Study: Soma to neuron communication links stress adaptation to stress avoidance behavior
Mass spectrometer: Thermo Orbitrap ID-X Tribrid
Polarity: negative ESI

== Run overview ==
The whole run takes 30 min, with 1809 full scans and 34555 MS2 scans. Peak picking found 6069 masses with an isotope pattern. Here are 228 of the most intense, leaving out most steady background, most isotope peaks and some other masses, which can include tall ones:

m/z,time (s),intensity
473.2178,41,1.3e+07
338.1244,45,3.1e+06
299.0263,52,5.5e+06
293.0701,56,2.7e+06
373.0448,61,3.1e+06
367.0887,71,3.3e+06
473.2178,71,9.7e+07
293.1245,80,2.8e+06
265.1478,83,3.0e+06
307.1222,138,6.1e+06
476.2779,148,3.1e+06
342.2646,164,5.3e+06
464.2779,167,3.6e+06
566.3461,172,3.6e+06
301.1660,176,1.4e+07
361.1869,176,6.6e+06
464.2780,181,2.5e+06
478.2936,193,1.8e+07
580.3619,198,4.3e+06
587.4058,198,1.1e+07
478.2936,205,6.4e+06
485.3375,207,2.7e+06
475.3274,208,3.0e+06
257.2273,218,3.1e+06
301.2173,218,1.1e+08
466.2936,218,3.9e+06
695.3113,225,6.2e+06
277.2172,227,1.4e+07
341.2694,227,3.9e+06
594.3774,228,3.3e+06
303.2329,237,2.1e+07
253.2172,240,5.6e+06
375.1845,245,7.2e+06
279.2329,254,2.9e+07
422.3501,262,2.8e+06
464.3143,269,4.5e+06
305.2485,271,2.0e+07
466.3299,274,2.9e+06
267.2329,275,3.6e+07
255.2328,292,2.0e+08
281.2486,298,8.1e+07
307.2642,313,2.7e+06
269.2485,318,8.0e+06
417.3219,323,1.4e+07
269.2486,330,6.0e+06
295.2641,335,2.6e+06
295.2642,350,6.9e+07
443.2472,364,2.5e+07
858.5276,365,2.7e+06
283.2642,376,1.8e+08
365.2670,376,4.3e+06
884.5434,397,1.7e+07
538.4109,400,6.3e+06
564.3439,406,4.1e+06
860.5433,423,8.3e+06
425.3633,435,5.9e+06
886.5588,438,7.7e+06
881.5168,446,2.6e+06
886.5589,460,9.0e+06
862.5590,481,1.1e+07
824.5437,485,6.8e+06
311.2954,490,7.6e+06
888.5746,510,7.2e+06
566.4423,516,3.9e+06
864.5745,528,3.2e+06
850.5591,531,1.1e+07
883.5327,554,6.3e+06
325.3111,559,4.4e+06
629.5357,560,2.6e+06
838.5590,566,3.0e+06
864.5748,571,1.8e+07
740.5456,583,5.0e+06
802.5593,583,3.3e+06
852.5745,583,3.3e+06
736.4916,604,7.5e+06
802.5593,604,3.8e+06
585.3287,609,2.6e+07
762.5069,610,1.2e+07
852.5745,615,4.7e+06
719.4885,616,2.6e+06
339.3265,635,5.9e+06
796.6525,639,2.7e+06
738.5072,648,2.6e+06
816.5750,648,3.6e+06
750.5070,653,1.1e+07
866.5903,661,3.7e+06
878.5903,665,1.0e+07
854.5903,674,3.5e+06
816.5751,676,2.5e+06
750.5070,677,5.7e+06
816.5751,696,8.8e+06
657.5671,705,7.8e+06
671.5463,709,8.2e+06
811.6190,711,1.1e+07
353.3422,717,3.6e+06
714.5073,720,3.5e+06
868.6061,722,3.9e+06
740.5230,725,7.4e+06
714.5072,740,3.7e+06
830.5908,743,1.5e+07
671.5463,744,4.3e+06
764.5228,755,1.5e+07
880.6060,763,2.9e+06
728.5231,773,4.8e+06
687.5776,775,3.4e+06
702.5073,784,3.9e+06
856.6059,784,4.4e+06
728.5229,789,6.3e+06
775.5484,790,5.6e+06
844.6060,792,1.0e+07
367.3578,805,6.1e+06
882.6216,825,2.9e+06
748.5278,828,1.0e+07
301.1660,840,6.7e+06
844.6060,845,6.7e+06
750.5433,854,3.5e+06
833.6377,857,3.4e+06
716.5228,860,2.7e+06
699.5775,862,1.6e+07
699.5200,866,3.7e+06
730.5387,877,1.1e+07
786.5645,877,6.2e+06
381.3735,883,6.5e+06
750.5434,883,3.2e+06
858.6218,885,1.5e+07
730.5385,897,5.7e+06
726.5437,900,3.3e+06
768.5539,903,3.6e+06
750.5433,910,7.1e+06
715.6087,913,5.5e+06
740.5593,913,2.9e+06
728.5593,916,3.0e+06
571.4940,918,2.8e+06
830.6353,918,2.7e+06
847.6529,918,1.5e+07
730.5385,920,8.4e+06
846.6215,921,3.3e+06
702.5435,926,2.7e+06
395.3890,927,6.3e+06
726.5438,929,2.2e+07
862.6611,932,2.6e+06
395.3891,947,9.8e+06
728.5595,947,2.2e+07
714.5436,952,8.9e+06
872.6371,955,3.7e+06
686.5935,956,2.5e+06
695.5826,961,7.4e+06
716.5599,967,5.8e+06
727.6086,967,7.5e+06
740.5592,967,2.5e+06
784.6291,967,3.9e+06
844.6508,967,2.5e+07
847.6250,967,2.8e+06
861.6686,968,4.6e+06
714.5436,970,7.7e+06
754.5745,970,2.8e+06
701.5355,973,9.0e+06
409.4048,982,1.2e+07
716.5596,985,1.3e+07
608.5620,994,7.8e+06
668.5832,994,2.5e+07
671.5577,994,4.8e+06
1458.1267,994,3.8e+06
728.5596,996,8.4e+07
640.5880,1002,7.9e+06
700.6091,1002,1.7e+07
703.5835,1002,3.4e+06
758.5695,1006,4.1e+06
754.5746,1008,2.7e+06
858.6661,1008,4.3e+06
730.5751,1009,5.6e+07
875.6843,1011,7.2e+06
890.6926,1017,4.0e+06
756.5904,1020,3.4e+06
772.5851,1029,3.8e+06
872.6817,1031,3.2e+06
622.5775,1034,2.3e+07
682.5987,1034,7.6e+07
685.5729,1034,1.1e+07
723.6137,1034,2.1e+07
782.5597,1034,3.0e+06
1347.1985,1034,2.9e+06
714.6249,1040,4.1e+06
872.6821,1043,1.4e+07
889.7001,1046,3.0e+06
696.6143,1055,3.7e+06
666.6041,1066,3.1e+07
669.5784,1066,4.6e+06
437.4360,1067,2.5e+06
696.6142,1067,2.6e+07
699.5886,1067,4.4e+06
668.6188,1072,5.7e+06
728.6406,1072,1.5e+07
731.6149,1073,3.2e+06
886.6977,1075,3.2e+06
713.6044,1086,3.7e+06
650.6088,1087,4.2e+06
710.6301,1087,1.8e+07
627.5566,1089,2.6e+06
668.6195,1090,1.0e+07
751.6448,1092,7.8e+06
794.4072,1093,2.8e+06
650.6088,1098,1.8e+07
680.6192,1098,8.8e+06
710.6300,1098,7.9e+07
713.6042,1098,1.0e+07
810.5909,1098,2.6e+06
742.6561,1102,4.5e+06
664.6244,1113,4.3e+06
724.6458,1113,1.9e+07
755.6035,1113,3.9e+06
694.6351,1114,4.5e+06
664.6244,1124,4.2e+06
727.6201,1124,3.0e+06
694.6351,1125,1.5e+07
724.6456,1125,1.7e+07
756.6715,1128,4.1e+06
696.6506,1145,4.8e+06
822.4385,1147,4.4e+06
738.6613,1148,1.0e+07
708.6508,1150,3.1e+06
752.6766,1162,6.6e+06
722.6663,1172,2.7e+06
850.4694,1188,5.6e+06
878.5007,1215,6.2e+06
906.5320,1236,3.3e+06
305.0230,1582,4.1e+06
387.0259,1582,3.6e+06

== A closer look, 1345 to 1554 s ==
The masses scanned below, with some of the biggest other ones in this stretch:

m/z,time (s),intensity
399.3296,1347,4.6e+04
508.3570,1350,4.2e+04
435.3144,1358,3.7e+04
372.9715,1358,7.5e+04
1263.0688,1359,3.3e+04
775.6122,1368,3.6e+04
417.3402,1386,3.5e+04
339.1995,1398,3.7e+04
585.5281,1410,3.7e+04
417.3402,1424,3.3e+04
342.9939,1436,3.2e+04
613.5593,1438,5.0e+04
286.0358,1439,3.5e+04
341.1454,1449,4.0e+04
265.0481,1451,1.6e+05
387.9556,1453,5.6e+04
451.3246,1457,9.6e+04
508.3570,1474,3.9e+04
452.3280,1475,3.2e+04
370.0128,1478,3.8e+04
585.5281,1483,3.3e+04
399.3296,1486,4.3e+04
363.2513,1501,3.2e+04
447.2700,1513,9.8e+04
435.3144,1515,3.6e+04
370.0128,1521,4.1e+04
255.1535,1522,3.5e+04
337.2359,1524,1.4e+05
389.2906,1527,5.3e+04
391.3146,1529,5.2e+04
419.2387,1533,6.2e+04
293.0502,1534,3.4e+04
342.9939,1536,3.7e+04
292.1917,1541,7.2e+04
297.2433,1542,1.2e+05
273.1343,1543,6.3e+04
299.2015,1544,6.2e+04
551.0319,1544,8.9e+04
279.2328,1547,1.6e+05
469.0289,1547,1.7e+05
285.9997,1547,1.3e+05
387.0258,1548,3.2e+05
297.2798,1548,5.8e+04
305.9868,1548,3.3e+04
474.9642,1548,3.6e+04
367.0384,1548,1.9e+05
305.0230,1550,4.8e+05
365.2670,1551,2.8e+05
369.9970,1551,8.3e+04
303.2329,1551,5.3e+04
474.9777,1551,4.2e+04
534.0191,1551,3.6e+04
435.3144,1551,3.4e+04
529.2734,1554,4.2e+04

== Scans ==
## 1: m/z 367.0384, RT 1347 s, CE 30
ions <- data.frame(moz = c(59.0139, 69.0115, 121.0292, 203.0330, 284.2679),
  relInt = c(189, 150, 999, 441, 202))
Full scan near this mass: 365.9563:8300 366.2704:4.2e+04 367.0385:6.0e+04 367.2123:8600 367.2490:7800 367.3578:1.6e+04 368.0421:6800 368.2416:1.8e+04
No annotation. The spectrum may be mixed.

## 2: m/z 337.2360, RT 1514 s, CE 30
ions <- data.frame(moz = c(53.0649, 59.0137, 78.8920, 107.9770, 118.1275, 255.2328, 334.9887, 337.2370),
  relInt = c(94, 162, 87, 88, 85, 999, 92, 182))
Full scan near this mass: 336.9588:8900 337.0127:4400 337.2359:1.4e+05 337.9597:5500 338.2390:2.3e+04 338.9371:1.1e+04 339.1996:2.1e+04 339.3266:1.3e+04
Best ion formula, uncertain: C18H34NaO4-. Another ion of the same compound would help confirm this.
Assigned peaks:
- 59.0137 C2H3O2-
- 255.2328 C16H31O2- (loss of C2H3NaO2)
- 337.2370 C18H34NaO4- precursor

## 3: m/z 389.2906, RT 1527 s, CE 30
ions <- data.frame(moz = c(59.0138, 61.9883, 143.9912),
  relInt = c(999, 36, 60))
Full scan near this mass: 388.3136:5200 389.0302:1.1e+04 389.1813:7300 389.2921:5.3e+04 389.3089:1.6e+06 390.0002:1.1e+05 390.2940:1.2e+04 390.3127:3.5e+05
Ion formula C21H41O6-; adduct and structure open.
Assigned peaks:
- 59.0138 C2H3O2-

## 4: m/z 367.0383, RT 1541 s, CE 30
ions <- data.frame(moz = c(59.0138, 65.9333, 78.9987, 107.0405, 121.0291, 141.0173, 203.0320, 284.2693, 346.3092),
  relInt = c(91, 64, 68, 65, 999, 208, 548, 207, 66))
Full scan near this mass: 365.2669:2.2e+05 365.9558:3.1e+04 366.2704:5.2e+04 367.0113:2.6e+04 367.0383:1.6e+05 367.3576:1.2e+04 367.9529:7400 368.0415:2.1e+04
Unknown.

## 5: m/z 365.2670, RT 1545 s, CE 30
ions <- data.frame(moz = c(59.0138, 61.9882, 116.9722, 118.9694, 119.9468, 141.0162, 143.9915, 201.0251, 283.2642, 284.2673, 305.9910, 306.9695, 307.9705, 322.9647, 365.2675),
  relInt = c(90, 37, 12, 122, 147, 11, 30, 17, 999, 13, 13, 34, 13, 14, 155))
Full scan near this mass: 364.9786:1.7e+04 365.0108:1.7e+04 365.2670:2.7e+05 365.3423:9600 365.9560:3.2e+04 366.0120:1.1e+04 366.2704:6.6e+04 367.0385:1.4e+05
Best ion formula, uncertain: C20H38NaO4-. Another ion of the same compound would help confirm this.
Assigned peaks:
- 59.0138 C2H3O2-
- 283.2642 C18H35O2- (loss of C2H3NaO2)
- 365.2675 C20H38NaO4- precursor

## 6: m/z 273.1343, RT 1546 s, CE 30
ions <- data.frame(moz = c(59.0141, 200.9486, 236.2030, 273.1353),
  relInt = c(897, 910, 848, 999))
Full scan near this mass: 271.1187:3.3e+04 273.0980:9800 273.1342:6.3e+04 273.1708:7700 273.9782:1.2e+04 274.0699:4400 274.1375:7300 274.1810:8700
Best ion formula, uncertain: C13H21O6-. A better scan would help confirm this.

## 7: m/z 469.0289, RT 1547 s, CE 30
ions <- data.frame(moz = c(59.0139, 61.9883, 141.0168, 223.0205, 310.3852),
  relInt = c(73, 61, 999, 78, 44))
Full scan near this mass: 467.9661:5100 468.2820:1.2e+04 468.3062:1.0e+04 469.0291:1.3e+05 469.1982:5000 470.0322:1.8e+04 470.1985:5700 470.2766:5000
Likely salt cluster ion: C12H18O12Na5-.

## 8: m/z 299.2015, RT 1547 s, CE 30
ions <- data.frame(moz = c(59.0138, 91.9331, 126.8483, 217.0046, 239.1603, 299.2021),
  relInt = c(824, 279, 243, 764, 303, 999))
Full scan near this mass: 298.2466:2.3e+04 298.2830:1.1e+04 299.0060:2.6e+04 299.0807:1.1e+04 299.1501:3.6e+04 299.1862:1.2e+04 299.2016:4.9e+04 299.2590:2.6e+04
Best ion formula, uncertain: C20H27O2-. A better scan would help confirm this. The spectrum may be mixed.

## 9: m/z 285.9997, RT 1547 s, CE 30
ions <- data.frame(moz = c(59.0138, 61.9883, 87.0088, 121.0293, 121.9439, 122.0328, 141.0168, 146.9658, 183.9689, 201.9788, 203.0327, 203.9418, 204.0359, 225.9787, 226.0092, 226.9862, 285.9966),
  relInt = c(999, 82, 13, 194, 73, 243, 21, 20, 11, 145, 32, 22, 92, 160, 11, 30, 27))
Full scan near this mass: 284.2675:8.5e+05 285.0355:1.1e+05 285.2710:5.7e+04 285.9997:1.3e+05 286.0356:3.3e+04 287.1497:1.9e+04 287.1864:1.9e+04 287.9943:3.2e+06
Precursor loses C2H4O2 to 225.9787. Tentative formulas, best first: C7H10Cl2N3O5- 0.12; C6H10ClN3O6P- 0.09.

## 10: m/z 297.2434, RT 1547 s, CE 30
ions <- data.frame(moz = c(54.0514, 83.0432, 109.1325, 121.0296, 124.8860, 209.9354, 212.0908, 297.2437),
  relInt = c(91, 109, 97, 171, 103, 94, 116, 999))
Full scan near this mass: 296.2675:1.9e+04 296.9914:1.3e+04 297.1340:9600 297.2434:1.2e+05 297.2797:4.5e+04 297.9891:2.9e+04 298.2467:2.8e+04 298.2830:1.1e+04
Best ion formula, uncertain: C18H33O3-. A better scan would help confirm this. The spectrum may be mixed.

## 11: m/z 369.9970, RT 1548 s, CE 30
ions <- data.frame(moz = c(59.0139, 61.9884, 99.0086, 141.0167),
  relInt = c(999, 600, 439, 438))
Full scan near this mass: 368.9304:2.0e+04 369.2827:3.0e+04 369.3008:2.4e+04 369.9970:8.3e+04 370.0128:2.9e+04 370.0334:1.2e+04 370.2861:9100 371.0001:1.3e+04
Likely magnesium adduct ion: MgC16H9NO6Cl-. The spectrum may be mixed.

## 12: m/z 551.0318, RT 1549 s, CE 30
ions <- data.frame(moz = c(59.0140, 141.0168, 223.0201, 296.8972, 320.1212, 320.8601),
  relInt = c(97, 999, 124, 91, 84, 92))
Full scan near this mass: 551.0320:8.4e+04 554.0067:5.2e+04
Likely salt cluster ion: C14H21O14Na6-.

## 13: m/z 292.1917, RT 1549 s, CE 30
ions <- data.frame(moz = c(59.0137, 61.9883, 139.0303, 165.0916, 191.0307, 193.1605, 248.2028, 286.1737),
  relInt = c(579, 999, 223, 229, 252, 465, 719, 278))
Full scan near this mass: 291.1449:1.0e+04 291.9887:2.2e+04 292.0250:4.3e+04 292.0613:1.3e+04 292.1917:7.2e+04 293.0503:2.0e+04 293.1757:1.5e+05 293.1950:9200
Best ion formula, uncertain: C17H26NO3-. Another ion of the same compound would help confirm this. The spectrum may be mixed.
Assigned peaks:
- 59.0137 C2H3O2-
- 165.0916 C10H13O2-
- 193.1605 C13H21O- (loss of C4H5NO2)
- 248.2028 C16H26NO- (loss of CO2)

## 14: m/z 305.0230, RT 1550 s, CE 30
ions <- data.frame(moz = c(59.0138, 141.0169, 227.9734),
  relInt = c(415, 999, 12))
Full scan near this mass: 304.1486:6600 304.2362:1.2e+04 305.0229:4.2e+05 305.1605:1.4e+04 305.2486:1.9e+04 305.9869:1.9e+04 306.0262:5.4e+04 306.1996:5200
Likely salt cluster ion: C8H12O8Na3-.

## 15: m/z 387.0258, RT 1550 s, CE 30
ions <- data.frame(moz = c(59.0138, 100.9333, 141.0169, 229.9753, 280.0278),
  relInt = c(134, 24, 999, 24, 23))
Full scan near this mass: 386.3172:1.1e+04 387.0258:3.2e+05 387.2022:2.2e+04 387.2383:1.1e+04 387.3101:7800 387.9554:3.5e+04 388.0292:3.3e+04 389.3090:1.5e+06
Likely salt cluster ion: C10H15O10Na4-.

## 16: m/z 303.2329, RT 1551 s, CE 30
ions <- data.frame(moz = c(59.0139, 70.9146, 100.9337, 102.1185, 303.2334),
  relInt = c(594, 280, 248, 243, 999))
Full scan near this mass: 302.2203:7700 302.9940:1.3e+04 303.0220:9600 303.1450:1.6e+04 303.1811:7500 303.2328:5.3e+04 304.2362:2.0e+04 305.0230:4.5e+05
Best ion formula, uncertain: C20H31O2-. A better scan would help confirm this. The spectrum may be mixed.

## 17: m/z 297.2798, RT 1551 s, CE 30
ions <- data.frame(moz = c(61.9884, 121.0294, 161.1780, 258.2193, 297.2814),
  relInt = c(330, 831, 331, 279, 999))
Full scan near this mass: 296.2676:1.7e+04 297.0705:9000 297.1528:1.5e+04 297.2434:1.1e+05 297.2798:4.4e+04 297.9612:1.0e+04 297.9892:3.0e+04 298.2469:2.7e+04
Best ion formula, uncertain: C19H37O2-. A better scan would help confirm this. The spectrum may be mixed.

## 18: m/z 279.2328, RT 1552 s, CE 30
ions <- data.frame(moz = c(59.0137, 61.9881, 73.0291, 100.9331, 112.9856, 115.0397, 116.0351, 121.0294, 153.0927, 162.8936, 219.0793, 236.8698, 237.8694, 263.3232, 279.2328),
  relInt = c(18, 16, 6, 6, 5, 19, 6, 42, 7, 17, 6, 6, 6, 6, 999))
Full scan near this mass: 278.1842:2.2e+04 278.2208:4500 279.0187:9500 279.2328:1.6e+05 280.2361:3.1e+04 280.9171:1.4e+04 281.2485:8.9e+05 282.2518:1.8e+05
Ion formula C18H31O2-; adduct and structure open.

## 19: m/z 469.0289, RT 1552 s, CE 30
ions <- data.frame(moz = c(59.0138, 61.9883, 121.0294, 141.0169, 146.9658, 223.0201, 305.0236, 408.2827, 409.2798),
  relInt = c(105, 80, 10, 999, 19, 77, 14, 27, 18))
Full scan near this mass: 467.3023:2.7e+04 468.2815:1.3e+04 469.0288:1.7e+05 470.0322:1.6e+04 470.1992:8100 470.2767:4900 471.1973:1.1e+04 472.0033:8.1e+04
Likely salt cluster ion: C12H18O12Na5-.

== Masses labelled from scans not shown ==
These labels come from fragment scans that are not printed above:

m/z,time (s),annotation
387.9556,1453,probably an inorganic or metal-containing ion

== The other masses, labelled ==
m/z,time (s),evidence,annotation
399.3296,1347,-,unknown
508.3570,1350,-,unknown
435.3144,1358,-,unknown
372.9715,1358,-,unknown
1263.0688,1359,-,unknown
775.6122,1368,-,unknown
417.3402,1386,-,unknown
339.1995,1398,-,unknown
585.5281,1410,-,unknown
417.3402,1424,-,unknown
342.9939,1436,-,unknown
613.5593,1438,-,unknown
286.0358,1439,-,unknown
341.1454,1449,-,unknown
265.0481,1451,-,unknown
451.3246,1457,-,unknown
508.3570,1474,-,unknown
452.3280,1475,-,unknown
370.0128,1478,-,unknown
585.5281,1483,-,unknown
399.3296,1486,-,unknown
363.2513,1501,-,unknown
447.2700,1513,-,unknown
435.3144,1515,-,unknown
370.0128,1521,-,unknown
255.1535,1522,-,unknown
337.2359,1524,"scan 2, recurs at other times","tentatively C18H34NaO4- (perhaps background, or a peak's tail)"
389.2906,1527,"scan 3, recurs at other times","C21H41O6- (perhaps background, or a peak's tail)"
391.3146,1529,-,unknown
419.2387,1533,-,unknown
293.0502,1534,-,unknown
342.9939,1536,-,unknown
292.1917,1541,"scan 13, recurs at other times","tentatively C17H26NO3- (the spectrum may be mixed) (perhaps background, or a peak's tail)"
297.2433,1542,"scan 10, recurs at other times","tentatively C18H33O3- (the spectrum may be mixed) (perhaps background, or a peak's tail)"
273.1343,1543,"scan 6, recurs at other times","tentatively C13H21O6- (perhaps background, or a peak's tail)"
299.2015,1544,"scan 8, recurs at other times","tentatively C20H27O2- (the spectrum may be mixed) (perhaps background, or a peak's tail)"
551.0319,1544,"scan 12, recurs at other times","probably a salt cluster ion (perhaps background, or a peak's tail)"
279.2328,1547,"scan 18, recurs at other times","probably C18H31O2- (perhaps background, or a peak's tail)"
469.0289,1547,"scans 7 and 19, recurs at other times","probably a salt cluster ion (perhaps background, or a peak's tail)"
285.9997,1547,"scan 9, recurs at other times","unknown (perhaps background, or a peak's tail)"
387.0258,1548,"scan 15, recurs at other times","probably a salt cluster ion (perhaps background, or a peak's tail)"
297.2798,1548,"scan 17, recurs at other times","tentatively C19H37O2- (the spectrum may be mixed) (perhaps background, or a peak's tail)"
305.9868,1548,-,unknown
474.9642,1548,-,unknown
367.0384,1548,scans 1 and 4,unknown
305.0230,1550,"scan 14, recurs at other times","probably a salt cluster ion (perhaps background, or a peak's tail)"
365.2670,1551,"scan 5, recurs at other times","tentatively C20H38NaO4- (perhaps background, or a peak's tail)"
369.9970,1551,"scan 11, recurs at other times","probably a magnesium adduct ion (perhaps background, or a peak's tail)"
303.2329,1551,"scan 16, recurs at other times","tentatively C20H31O2- (the spectrum may be mixed) (perhaps background, or a peak's tail)"
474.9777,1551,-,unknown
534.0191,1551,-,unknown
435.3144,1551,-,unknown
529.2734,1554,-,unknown